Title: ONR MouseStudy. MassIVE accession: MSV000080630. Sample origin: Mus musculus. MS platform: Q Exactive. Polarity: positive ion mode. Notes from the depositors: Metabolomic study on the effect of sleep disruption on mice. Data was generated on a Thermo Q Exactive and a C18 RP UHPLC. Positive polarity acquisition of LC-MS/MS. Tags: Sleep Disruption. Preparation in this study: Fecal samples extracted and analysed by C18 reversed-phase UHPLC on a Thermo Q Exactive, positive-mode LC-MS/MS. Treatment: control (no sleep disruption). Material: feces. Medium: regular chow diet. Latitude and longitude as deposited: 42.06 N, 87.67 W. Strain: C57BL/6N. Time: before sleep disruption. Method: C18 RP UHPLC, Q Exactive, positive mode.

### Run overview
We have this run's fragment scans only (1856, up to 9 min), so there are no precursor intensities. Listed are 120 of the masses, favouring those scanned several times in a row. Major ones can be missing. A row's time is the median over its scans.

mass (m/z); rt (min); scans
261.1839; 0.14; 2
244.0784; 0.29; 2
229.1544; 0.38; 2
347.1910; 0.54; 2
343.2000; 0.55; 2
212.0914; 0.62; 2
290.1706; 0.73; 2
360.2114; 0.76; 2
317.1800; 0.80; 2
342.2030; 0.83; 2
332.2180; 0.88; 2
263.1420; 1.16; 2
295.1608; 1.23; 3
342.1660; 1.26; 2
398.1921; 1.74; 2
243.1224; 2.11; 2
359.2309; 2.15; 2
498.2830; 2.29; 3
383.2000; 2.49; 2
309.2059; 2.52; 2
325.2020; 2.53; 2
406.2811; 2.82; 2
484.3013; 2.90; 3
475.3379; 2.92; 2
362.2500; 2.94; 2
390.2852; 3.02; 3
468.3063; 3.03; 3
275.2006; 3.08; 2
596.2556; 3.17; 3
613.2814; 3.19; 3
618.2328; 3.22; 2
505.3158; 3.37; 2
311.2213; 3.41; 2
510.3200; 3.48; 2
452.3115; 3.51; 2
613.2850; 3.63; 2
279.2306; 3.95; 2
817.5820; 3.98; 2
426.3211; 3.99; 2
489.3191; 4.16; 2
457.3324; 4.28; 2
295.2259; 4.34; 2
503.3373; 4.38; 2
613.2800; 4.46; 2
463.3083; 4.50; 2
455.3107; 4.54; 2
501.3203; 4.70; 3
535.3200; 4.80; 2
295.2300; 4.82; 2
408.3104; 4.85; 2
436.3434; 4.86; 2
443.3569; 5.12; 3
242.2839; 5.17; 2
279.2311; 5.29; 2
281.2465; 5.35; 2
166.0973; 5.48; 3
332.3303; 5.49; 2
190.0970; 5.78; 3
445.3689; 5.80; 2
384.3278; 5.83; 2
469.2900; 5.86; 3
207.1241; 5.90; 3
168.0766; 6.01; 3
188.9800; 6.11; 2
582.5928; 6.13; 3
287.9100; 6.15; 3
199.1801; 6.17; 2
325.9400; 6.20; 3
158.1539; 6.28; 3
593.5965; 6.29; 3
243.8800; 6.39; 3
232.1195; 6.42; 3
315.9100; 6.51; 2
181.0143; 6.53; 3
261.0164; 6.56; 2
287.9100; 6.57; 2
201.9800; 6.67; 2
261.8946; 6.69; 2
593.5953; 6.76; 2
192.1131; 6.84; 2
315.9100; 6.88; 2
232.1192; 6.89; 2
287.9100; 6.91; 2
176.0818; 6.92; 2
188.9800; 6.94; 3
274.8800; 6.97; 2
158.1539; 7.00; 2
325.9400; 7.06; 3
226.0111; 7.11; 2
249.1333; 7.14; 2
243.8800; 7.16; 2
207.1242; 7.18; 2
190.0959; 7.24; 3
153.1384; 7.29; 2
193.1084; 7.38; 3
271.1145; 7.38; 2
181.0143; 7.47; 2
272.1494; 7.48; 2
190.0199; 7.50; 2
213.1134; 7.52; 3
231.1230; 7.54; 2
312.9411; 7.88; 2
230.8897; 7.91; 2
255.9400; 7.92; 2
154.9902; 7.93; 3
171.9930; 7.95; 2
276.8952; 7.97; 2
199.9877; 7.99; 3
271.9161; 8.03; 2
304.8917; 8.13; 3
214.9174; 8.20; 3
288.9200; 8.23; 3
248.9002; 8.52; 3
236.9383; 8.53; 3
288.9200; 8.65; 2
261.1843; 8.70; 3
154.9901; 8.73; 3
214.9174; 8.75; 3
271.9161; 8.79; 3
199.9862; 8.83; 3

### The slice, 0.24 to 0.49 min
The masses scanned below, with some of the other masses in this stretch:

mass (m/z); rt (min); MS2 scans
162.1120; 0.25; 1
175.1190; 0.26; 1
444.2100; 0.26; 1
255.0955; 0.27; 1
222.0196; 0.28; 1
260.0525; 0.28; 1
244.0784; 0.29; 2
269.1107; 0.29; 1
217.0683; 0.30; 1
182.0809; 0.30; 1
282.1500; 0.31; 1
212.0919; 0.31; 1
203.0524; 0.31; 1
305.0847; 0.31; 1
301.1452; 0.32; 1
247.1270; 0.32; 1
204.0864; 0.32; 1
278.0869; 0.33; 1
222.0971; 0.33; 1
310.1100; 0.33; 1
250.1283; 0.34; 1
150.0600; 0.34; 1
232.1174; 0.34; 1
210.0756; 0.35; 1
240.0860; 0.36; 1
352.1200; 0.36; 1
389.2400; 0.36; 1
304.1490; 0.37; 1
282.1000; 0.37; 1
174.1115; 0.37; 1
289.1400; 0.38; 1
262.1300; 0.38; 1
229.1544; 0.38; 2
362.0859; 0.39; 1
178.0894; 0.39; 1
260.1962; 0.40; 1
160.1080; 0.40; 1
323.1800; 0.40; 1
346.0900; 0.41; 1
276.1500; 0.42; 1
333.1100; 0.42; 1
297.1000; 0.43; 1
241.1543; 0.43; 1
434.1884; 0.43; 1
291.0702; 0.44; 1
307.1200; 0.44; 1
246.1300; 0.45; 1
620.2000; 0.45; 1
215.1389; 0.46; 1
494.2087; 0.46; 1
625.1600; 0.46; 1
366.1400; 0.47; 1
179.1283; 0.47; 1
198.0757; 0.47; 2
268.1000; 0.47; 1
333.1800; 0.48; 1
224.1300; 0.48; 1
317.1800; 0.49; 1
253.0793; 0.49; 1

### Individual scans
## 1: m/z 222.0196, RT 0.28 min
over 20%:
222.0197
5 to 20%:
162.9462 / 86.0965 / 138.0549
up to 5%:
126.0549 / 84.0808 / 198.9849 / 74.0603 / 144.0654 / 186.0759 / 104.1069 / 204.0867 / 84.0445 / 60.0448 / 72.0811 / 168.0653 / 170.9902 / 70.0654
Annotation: Best ion formula, uncertain: C5H13KNO4S+. The call may need more than this one scan. Confidence 0.64.
Chance of each structure for C5H13NO4S [M+K]+:
choline sulfate, C[N+](C)(C)CCOS(=O)(=O)[O-], p=0.39
other, p=0.61
Assigned peaks:
60.0448 C2H6NO+
70.0654 C4H8N+
72.0811 C4H10N+
74.0603 C3H8NO+
84.0445 C4H6NO+
84.0808 C5H10N+
86.0965 C5H12N+
162.9462 C2H4KO4S+
222.0197 C5H13KNO4S+ precursor

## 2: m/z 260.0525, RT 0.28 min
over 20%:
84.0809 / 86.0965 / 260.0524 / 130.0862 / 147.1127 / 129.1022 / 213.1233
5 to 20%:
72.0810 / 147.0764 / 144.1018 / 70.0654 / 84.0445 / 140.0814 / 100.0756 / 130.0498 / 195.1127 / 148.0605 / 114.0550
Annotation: Likely formula C8H15NO6 ([M+K]+, ion C8H15KNO6+). This ion alone may not settle the call. Confidence 0.72.
Assigned peaks:
70.0654 C4H8N+
72.0810 C4H10N+
84.0445 C4H6NO+
84.0809 C5H10N+
86.0965 C5H12N+
100.0756 C5H10NO+
114.0550 C5H8NO2+
130.0498 C5H8NO3+
130.0862 C6H12NO2+
148.0605 C5H10NO4+
260.0524 C8H15KNO6+ precursor

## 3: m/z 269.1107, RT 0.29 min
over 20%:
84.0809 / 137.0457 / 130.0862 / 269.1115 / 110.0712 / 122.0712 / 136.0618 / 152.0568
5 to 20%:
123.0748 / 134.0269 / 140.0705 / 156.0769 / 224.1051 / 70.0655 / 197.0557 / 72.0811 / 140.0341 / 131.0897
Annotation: [M+H]+ of C12H16N2O5; a weak lead is Ser-Tyr, NC(CO)C(=O)NC(Cc1ccc(O)cc1)C(=O)O or something close to it. This scan alone may not settle the call. Confidence 0.66.
Chance of each structure for C12H16N2O5 [M+H]+:
Ser-Tyr, NC(CO)C(=O)NC(Cc1ccc(O)cc1)C(=O)O, p=0.43
other, p=0.57
Assigned peaks:
70.0655 C4H8N+
72.0811 C4H10N+
84.0809 C5H10N+
130.0862 C6H12NO2+
140.0341 C6H6NO3+
140.0705 C7H10NO2+
152.0568 C7H8N2O2+•
197.0557 C8H9N2O4+
269.1115 C12H17N2O5+ precursor

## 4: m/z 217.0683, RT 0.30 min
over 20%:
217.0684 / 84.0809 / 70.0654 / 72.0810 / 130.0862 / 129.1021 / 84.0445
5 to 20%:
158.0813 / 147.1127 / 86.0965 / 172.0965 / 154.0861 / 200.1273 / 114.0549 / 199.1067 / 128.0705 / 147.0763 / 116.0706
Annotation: Small ions: 114.0549 C5H8NO2+, 84.0445 C4H6NO+, 70.0654 C4H8N+.

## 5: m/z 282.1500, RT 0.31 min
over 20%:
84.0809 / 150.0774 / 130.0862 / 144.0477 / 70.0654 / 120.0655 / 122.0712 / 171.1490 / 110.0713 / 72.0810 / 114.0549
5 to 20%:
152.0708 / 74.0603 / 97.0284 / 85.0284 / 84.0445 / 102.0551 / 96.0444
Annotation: Small ions: 120.0655 C4H10NO3+, 102.0551 C4H8NO2+, 85.0284 C4H5O2+, 84.0809 C5H10N+, 84.0445 C4H6NO+, 74.0603 C3H8NO+, 72.0810 C4H10N+, 70.0654 C4H8N+.

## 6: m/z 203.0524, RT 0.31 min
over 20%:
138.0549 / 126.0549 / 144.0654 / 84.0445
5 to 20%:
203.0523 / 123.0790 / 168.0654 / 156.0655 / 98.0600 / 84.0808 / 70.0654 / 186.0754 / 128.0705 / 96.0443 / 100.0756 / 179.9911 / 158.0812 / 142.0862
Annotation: Small ions: 84.0445 C4H6NO+.

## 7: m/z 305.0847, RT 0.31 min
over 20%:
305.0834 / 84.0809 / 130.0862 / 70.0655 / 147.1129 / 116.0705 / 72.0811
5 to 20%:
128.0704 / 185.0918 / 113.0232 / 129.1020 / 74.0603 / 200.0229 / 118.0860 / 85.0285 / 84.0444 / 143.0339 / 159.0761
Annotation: Small ions: 159.0761 C6H11N2O3+, 118.0860 C5H12NO2+, 116.0705 C5H10NO2+, 113.0232 C5H5O3+, 85.0285 C4H5O2+, 84.0809 C5H10N+, 84.0444 C4H6NO+, 74.0603 C3H8NO+, 72.0811 C4H10N+, 70.0655 C4H8N+.

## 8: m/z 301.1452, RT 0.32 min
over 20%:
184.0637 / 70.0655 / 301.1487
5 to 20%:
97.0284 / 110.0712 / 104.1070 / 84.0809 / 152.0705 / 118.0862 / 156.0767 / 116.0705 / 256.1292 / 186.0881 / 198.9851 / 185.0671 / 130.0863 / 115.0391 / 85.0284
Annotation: Small ions: 115.0391 C5H7O3+, 85.0284 C4H5O2+, 84.0809 C5H10N+, 70.0655 C4H8N+.

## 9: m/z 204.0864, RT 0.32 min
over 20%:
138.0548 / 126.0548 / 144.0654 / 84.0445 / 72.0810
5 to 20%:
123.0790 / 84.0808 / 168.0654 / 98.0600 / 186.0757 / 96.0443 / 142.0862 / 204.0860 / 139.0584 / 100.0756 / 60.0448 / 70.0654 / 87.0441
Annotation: [M+H-H2O]+ of C8H15NO6; probably N-acetylglucosamine, CC(=O)NC1C(O)OC(CO)C(O)C1O or a near isomer. Confidence 0.75. Likely class: Organooxygen compounds.
Chance of each structure for C8H15NO6 [M+H-H2O]+:
N-acetylglucosamine, CC(=O)NC1C(O)OC(CO)C(O)C1O, p=0.44
N-Acetyl-D-Mannosamine, CC(=O)NC(C=O)C(O)C(O)C(O)CO, p=0.05
CC(=O)NC1C(O)C(O)OC(CO)C1O, p=0.04
other, p=0.47
Assigned peaks:
60.0448 C2H6NO+
70.0654 C4H8N+
72.0810 C4H10N+
84.0445 C4H6NO+
84.0808 C5H10N+
87.0441 C4H7O2+
96.0443 C5H6NO+
98.0600 C5H8NO+
100.0756 C5H10NO+
126.0548 C6H8NO2+
138.0548 C7H8NO2+
142.0862 C7H12NO2+
144.0654 C6H10NO3+
168.0654 C8H10NO3+
186.0757 C8H12NO4+
204.0860 C8H14NO5+ precursor

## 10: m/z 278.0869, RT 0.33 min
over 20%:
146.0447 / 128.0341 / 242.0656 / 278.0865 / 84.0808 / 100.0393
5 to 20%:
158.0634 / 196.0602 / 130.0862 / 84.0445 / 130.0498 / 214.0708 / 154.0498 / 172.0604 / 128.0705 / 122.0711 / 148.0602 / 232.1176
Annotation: [M+H]+ of C10H15NO8; a weak lead is 2-(1,3-dicarboxypropylamino)pentanedioic acid, O=C(O)CCC(NC(CCC(=O)O)C(=O)O)C(=O)O or something close to it. Confidence 0.50. Likely class: Carboxylic acids and derivatives.
Chance of each structure for C10H15NO8 [M+H]+:
2-(1,3-dicarboxypropylamino)pentanedioic acid, O=C(O)CCC(NC(CCC(=O)O)C(=O)O)C(=O)O, p=0.21
O=C(O)CCCC(NC(CC(=O)O)C(=O)O)C(=O)O, p=0.07
other, p=0.72
Assigned peaks:
84.0445 C4H6NO+
84.0808 C5H10N+
100.0393 C4H6NO2+
128.0341 C5H6NO3+
128.0705 C6H10NO2+
130.0498 C5H8NO3+
130.0862 C6H12NO2+
146.0447 C5H8NO4+
148.0602 C5H10NO4+
154.0498 C7H8NO3+
172.0604 C7H10NO4+
196.0602 C9H10NO4+
214.0708 C9H12NO5+
242.0656 C10H12NO6+
278.0865 C10H16NO8+ precursor

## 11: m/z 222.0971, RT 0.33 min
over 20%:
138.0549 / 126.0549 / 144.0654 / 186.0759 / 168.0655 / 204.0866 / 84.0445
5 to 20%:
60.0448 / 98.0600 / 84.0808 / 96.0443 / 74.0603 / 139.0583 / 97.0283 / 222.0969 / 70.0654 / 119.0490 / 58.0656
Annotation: Appears at about the same time as scan 9, and the two masses fit one molecule, C8H15NO6, as [M+H-H2O]+ there and [M+H]+ here. [M+H]+, C8H15NO6, CC(O)=NC1C(O)OC(CO)C(O)C1O, N-acetylglucosamine [level 2] Could also be N-Acetyl-D-Mannosamine (CC(=O)NC(C=O)C(O)C(O)C(O)CO). (Organooxygen compounds).
Assigned peaks:
58.0656 C3H8N+
60.0448 C2H6NO+
84.0445 C4H6NO+
96.0443 C5H6NO+
97.0283 C5H5O2+
98.0600 C5H8NO+
126.0549 C6H8NO2+
138.0549 C7H8NO2+
144.0654 C6H10NO3+
168.0655 C8H10NO3+
186.0759 C8H12NO4+
204.0866 C8H14NO5+
222.0969 C8H16NO6+ precursor

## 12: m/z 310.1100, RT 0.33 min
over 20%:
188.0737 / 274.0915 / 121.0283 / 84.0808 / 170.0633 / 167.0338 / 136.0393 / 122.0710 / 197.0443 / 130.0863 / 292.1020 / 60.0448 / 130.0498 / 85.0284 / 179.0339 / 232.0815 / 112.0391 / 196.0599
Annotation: Ion formula C11H20NO9+; adduct and structure open. Confidence 1.00.
Assigned peaks:
60.0448 C2H6NO+
84.0808 C5H10N+
85.0284 C4H5O2+
112.0391 C5H6NO2+
121.0283 C7H5O2+
130.0498 C5H8NO3+
130.0863 C6H12NO2+
136.0393 C7H6NO2+
167.0338 C8H7O4+
179.0339 C9H7O4+
196.0599 C9H10NO4+
197.0443 C9H9O5+
232.0815 C9H14NO6+
274.0915 C11H16NO7+
292.1020 C11H18NO8+

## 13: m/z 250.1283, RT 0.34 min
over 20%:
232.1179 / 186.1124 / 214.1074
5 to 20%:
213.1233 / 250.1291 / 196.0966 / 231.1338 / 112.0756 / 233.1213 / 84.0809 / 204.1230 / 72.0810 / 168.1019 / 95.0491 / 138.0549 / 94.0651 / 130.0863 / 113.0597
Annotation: Likely formula C10H19NO6 ([M+H]+, ion C10H20NO6+). Confidence 0.89.
Chance of each structure for C10H19NO6 [M+H]+:
CC(C)C(NCC1(O)OCC(O)C1O)C(=O)O (in silico), p=0.12
CC(C)C(NCC(=O)C(O)C(O)CO)C(=O)O, p=0.08
other, p=0.80
Assigned peaks:
72.0810 C4H10N+
84.0809 C5H10N+
94.0651 C6H8N+
95.0491 C6H7O+
112.0756 C6H10NO+
113.0597 C6H9O2+
130.0863 C6H12NO2+
138.0549 C7H8NO2+
168.1019 C9H14NO2+
186.1124 C9H16NO3+
196.0966 C10H14NO3+
204.1230 C9H18NO4+
214.1074 C10H16NO4+
232.1179 C10H18NO5+
250.1291 C10H20NO6+ precursor

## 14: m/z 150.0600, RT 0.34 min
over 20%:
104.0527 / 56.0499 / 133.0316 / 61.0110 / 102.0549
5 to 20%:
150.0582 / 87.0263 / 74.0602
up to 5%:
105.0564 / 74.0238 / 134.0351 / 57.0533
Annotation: Likely formula C5H11NO2S ([M+H]+, ion C5H12NO2S+). Confidence 0.86. Likely class: Carboxylic acids and derivatives.
Chance of each structure for C5H11NO2S [M+H]+:
Methionine, CSCCC(N)C(=O)O, p=0.15
other, p=0.85
Assigned peaks:
56.0499 C3H6N+
61.0110 C2H5S+
74.0238 C2H4NO2+
74.0602 C3H8NO+
87.0263 C4H7S+
102.0549 C4H8NO2+
104.0527 C4H10NS+
133.0316 C5H9O2S+
150.0582 C5H12NO2S+ precursor

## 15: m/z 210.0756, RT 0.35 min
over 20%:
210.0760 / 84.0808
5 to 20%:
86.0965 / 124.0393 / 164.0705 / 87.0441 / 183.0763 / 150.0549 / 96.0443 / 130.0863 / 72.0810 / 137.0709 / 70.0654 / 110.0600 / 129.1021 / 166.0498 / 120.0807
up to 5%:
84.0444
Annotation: Ion formula C10H12NO4+; adduct and structure open. Confidence 0.97.
Assigned peaks:
70.0654 C4H8N+
84.0444 C4H6NO+
87.0441 C4H7O2+
96.0443 C5H6NO+
110.0600 C6H8NO+
120.0807 C8H10N+
124.0393 C6H6NO2+
150.0549 C8H8NO2+
164.0705 C9H10NO2+
166.0498 C8H8NO3+
210.0760 C10H12NO4+ precursor

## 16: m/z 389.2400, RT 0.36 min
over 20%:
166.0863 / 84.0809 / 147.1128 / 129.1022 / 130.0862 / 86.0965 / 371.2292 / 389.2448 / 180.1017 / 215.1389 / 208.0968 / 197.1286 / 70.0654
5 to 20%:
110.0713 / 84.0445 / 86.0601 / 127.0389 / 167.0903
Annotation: [M+H]+ of C17H32N4O6; a weak lead is glutamylleucyllysine, CC(C)CC(NC(=O)C(N)CCC(=O)O)C(=O)NC(CCCCN)C(=O)O or something close to it. Confidence 0.52. Likely class: Polypeptides.
Chance of each structure for C17H32N4O6 [M+H]+:
glutamylleucyllysine, CC(C)CC(NC(=O)C(N)CCC(=O)O)C(=O)NC(CCCCN)C(=O)O, p=0.21
leucylglutamyllysine, CC(C)CC(N)C(=O)NC(CCC(=O)O)C(=O)NC(CCCCN)C(=O)O, p=0.09
glutamylisoleucyllysine, CCC(C)C(NC(=O)C(N)CCC(=O)O)C(=O)NC(CCCCN)C(=O)O, p=0.06
IEK, CCC(C)C(N)C(=O)NC(CCC(=O)O)C(=O)NC(CCCCN)C(=O)O, p=0.04
other, p=0.60
Assigned peaks:
70.0654 C4H8N+
84.0445 C4H6NO+
84.0809 C5H10N+
86.0601 C4H8NO+
86.0965 C5H12N+
110.0713 C5H8N3+
127.0389 C6H7O3+
129.1022 C6H13N2O+
130.0862 C6H12NO2+
147.1128 C6H15N2O2+
166.0863 C9H12NO2+
180.1017 C10H14NO2+
197.1286 C10H17N2O2+
208.0968 C11H14NO3+
215.1389 C10H19N2O3+
371.2292 C17H31N4O5+

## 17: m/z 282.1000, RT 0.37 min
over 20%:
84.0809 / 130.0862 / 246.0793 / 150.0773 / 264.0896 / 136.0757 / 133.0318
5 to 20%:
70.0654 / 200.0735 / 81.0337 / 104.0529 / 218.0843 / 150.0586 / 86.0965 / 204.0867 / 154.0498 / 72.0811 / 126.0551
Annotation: Likely formula C10H19NO6S ([M+H]+, ion C10H20NO6S+). This scan alone may not settle the call. Confidence 0.80.
Assigned peaks:
70.0654 C4H8N+
72.0811 C4H10N+
81.0337 C5H5O+
84.0809 C5H10N+
86.0965 C5H12N+
104.0529 C4H10NS+
126.0551 C6H8NO2+
130.0862 C6H12NO2+
133.0318 C5H9O2S+
136.0757 C8H10NO+
150.0586 C5H12NO2S+
154.0498 C7H8NO3+
200.0735 C9H14NO2S+
204.0867 C8H14NO5+
218.0843 C9H16NO3S+
246.0793 C10H16NO4S+
264.0896 C10H18NO5S+

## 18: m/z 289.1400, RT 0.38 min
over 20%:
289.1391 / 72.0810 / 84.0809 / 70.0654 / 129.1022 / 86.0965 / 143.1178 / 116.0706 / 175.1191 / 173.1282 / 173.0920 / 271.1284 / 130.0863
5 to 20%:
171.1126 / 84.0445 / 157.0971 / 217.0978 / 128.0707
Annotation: Neutral losses: H2O to 271.1284, C5H8O4 to 157.0971. Ranked ion formulas (unconfirmed): C12H21N2O6+, score 0.90. If right, neutral C12H20N2O6, [M+H]+. If C12H21N2O6+: assigned ions: 271.1284 C12H19N2O5+, 217.0978 C12H13N2O2+, 173.1282 C8H17N2O2+, 173.0920 C7H13N2O3+, 171.1126 C8H15N2O2+, 157.0971 C7H13N2O2+, 143.1178 C7H15N2O+, 130.0863 C6H12NO2+, 129.1022 C6H13N2O+, 128.0707 C6H10NO2+, 116.0706 C5H10NO2+, 86.0965 C5H12N+, 84.0809 C5H10N+, 84.0445 C4H6NO+, 72.0810 C4H10N+, 70.0654 C4H8N+.

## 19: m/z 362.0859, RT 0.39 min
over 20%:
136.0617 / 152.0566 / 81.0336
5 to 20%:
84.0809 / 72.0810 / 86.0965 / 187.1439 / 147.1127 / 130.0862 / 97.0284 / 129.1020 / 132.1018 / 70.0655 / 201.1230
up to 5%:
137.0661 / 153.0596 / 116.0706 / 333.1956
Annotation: Best ion formula, uncertain: C11H17N5O7P+. Confidence 0.57.
Assigned peaks:
70.0655 C4H8N+
72.0810 C4H10N+
81.0336 C5H5O+
84.0809 C5H10N+
86.0965 C5H12N+
97.0284 C5H5O2+
129.1020 C6H13N2O+
130.0862 C6H12NO2+
132.1018 C6H14NO2+
136.0617 C5H6N5+
152.0566 C5H6N5O+
201.1230 C9H17N2O3+

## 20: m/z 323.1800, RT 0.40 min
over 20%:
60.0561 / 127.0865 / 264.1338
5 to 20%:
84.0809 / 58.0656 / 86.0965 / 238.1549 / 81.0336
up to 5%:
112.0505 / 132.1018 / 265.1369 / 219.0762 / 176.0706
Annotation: Best ion formula, uncertain: C14H23N6O3+. Confidence 0.58.
Assigned peaks:
58.0656 C3H8N+
81.0336 C5H5O+
84.0809 C5H10N+
86.0965 C5H12N+
127.0865 C6H11N2O+
238.1549 C12H20N3O2+
264.1338 C13H18N3O3+

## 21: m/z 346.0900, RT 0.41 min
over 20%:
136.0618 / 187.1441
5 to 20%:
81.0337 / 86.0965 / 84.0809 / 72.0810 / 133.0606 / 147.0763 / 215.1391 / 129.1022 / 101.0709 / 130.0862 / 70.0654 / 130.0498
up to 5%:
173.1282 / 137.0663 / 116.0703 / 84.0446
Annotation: Small ions: 130.0498 C5H8NO3+, 101.0709 C4H9N2O+, 86.0965 C5H12N+, 84.0809 C5H10N+, 72.0810 C4H10N+, 70.0654 C4H8N+. Ranked ion formulas (unconfirmed): C11H17N5O6P+, score 0.09.

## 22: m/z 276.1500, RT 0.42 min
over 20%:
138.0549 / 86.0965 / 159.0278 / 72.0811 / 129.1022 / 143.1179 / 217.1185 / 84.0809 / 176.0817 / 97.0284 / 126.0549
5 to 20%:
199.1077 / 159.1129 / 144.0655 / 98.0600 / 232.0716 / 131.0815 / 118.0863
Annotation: Small ions: 86.0965 C5H12N+, 84.0809 C5H10N+, 72.0811 C4H10N+.

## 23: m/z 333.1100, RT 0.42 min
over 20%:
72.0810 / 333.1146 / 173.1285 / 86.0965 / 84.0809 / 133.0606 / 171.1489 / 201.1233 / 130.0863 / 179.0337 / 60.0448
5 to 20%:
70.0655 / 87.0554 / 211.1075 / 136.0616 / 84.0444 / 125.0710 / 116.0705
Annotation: Small ions: 116.0705 C5H10NO2+, 87.0554 C3H7N2O+, 86.0965 C5H12N+, 84.0809 C5H10N+, 84.0444 C4H6NO+, 72.0810 C4H10N+, 70.0655 C4H8N+, 60.0448 C2H6NO+.

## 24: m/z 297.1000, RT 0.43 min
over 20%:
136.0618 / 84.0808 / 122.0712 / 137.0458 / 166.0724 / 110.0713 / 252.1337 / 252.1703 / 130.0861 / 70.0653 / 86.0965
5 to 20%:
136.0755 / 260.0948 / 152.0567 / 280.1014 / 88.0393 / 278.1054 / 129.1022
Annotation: Small ions: 88.0393 C3H6NO2+, 86.0965 C5H12N+, 84.0808 C5H10N+, 70.0653 C4H8N+.

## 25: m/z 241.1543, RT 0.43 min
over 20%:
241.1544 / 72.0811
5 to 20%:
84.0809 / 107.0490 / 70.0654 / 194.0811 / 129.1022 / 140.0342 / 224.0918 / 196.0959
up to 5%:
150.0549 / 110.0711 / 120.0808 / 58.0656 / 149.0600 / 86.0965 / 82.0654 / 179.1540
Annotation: Best ion formula, uncertain: C12H21N2O3+. Confidence 0.85.
Assigned peaks:
58.0656 C3H8N+
70.0654 C4H8N+
72.0811 C4H10N+
82.0654 C5H8N+
84.0809 C5H10N+
86.0965 C5H12N+
107.0490 C7H7O+
120.0808 C8H10N+
129.1022 C6H13N2O+
140.0342 C6H6NO3+
149.0600 C9H9O2+
179.1540 C11H19N2+
196.0959 C10H14NO3+
241.1544 C12H21N2O3+ precursor

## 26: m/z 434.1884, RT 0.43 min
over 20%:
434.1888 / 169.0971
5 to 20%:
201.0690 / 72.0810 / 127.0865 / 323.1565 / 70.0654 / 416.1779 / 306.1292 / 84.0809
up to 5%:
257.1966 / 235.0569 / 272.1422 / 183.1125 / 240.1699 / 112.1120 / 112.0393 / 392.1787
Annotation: Likely formula C17H31N5O4S2 ([M+H]+, ion C17H32N5O4S2+). Confidence 0.87. Likely class: Carboxylic acids and derivatives.
Assigned peaks:
70.0654 C4H8N+
72.0810 C4H10N+
84.0809 C5H10N+
112.0393 C5H6NO2+
112.1120 C7H14N+
127.0865 C6H11N2O+
169.0971 C8H13N2O2+
183.1125 C9H15N2O2+
240.1699 C12H22N3O2+
257.1966 C12H25N4O2+
272.1422 C12H22N3O2S+
323.1565 C12H27N4O2S2+
392.1787 C15H30N5O3S2+
416.1779 C17H30N5O3S2+
434.1888 C17H32N5O4S2+ precursor

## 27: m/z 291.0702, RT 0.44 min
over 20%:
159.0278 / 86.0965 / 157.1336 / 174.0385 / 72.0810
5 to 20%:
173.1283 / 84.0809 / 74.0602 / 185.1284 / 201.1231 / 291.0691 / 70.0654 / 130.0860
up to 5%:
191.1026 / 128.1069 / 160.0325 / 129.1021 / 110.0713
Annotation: Tentatively Inosine, O=c1nc[nH]c2c1ncn2C1OC(CO)C(O)C1O (C10H12N4O5, [M+Na]+). Confidence 0.57.
Chance of each structure for C10H12N4O5 [M+Na]+:
Inosine, O=c1nc[nH]c2c1ncn2C1OC(CO)C(O)C1O, p=0.57
O=C1N=CN=C2C1C=NN2C1OC(CO)C(O)C1O, p=0.03
other, p=0.40
Assigned peaks:
70.0654 C4H8N+
72.0810 C4H10N+
74.0602 C3H8NO+
84.0809 C5H10N+
110.0713 C5H8N3+
159.0278 C5H4N4NaO+
291.0691 C10H12N4NaO5+ precursor

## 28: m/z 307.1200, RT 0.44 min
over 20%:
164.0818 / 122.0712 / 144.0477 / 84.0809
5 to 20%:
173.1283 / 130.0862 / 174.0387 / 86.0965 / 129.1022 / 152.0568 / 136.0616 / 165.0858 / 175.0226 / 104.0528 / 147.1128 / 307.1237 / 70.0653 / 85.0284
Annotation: Likely formula C14H19N4O2S ([M]+, ion C14H19N4O2S+). Confidence 0.86.
Chance of each structure for C14H19N4O2S [M]+:
CC(=O)Nc1nc(C)ncc1C[n+]1csc(CCO)c1C (in silico), p=0.16
CC(=O)OCCc1sc[n+](Cc2cnc(C)nc2N)c1C, p=0.08
CC(=O)Nc1ccc(C[n+]2csc(CCO)c2C)c(N)n1, p=0.05
other, p=0.71
Assigned peaks:
70.0653 C4H8N+
84.0809 C5H10N+
85.0284 C4H5O2+
86.0965 C5H12N+
104.0528 C4H10NS+
122.0712 C6H8N3+
129.1022 C6H13N2O+
130.0862 C6H12NO2+
144.0477 C6H10NOS+
147.1128 C6H15N2O2+
164.0818 C8H10N3O+
307.1237 C14H19N4O2S+ precursor

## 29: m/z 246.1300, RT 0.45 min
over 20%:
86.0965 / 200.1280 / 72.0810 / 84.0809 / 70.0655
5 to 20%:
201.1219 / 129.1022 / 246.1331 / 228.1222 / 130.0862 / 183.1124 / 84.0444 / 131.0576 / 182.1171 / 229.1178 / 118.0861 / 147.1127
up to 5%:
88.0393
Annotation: Small ions: 118.0861 C5H12NO2+, 86.0965 C5H12N+, 84.0809 C5H10N+, 72.0810 C4H10N+, 70.0655 C4H8N+.

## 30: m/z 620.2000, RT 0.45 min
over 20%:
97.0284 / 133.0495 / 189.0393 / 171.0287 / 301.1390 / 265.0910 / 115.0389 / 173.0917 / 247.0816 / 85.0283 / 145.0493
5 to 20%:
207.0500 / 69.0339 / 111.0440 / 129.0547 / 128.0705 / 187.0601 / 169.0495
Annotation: [M+NH4]+ of C22H34O19; a weak lead is Ribocitrin, O=C(O)CCC(CC(=O)O)(OC1OC(CO)C(OC2OC(CO)C(O)C2OC2OC(CO)C(O)C2O)C1O)C(=O)O or something close to it. Confidence 0.51. Likely class: Organooxygen compounds.
Chance of each structure for C22H34O19 [M+NH4]+:
Ribocitrin, O=C(O)CCC(CC(=O)O)(OC1OC(CO)C(OC2OC(CO)C(O)C2OC2OC(CO)C(O)C2O)C1O)C(=O)O, p=0.43
O=C(O)CCC(CC(=O)O)(OC1OC(CO)C(OC2OC(CO)C(O)C2O)C1OC1OC(CO)C(O)C1O)C(=O)O, p=0.11
other, p=0.46
Assigned peaks:
69.0339 C4H5O+
85.0283 C4H5O2+
97.0284 C5H5O2+
111.0440 C6H7O2+
115.0389 C5H7O3+
129.0547 C6H9O3+
133.0495 C5H9O4+
145.0493 C6H9O4+
169.0495 C8H9O4+
171.0287 C7H7O5+
187.0601 C8H11O5+
189.0393 C7H9O6+
207.0500 C7H11O7+
247.0816 C10H15O7+
265.0910 C10H17O8+

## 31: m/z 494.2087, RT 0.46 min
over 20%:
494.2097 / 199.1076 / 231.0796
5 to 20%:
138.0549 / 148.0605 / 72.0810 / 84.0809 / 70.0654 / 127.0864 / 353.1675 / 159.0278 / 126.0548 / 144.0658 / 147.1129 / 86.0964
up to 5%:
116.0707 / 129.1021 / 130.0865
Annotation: Small ions: 144.0658 C6H10NO3+, 116.0707 C5H10NO2+, 86.0964 C5H12N+, 84.0809 C5H10N+, 72.0810 C4H10N+, 70.0654 C4H8N+.

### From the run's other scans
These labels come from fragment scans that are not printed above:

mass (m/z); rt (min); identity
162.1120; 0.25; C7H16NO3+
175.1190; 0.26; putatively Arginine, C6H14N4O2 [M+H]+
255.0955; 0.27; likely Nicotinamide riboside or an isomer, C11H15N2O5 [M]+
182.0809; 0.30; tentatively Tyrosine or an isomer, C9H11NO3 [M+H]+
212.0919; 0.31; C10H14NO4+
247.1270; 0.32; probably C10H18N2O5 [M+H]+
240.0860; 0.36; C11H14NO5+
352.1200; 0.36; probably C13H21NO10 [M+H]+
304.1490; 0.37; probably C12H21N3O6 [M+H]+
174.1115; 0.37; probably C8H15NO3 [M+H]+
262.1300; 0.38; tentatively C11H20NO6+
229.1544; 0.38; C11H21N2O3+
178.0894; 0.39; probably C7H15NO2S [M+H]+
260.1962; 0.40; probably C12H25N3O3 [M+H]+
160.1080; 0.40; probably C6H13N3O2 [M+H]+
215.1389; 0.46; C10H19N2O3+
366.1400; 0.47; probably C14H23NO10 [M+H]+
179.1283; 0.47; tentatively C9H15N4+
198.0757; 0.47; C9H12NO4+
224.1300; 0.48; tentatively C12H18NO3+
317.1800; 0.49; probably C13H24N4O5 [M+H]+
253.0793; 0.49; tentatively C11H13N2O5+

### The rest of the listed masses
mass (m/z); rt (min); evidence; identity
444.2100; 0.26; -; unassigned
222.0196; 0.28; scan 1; tentatively C5H13KNO4S+
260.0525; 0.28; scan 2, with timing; probably [M+K]+ of the molecule that gives 222.0971 (putatively N-acetylglucosamine or an isomer)
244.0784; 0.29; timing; probably [M+Na]+ of the molecule that gives 222.0971 (putatively N-acetylglucosamine or an isomer)
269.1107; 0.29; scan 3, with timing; tentatively Ser-Tyr or an isomer, C12H16N2O5 [M+H]+, though it may just be [M+Na]+ of the molecule that gives 247.1270 (C10H18N2O5)
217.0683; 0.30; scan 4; unassigned
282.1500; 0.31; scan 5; unassigned
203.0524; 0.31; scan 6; unassigned
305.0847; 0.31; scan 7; unassigned
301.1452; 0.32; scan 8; unassigned
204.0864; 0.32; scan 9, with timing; probably [M+H-H2O]+ of the molecule that gives 222.0971 (putatively N-acetylglucosamine or an isomer)
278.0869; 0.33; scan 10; tentatively 2-(1,3-dicarboxypropylamino)pentanedioic acid or an isomer, C10H15NO8 [M+H]+
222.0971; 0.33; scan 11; putatively N-acetylglucosamine or an isomer, C8H15NO6 [M+H]+
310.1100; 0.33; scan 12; C11H20NO9+
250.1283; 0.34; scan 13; probably C10H19NO6 [M+H]+
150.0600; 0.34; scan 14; probably C5H11NO2S [M+H]+
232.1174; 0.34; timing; probably [M+H-H2O]+ of the molecule that gives 250.1283 (C10H19NO6)
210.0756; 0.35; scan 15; C10H12NO4+
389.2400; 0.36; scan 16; tentatively glutamylleucyllysine or an isomer, C17H32N4O6 [M+H]+
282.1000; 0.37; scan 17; probably C10H19NO6S [M+H]+
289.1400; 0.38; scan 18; unassigned
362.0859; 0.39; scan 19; tentatively C11H17N5O7P+
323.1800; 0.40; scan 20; tentatively C14H23N6O3+
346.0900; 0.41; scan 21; unassigned
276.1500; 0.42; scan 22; unassigned
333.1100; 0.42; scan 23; unassigned
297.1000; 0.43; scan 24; unassigned
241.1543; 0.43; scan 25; tentatively C12H21N2O3+
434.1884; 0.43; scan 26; probably C17H31N5O4S2 [M+H]+
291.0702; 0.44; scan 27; tentatively Inosine, C10H12N4O5 [M+Na]+
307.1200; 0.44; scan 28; probably C14H19N4O2S [M]+
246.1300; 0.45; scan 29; unassigned
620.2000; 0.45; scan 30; tentatively Ribocitrin or an isomer, C22H34O19 [M+NH4]+
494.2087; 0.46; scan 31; unassigned
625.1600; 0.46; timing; probably [M+Na]+ of the molecule that gives 620.2000 (tentatively Ribocitrin or an isomer)
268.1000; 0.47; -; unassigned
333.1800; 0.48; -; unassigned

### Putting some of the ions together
- At 0.33 min, 4 masses probably come from one molecule, putatively N-acetylglucosamine or an isomer (C8H15NO6): 222.0971 [M+H]+, 244.0784 [M+Na]+, 260.0525 [M+K]+ and 204.0864 [M+H-H2O]+.
- At 0.34 min, 2 masses probably come from one molecule, C10H19NO6: 250.1283 [M+H]+ and 232.1174 [M+H-H2O]+.
- At 0.45 min, 2 masses probably come from one molecule, tentatively Ribocitrin or an isomer (C22H34O19): 620.2000 [M+NH4]+ and 625.1600 [M+Na]+.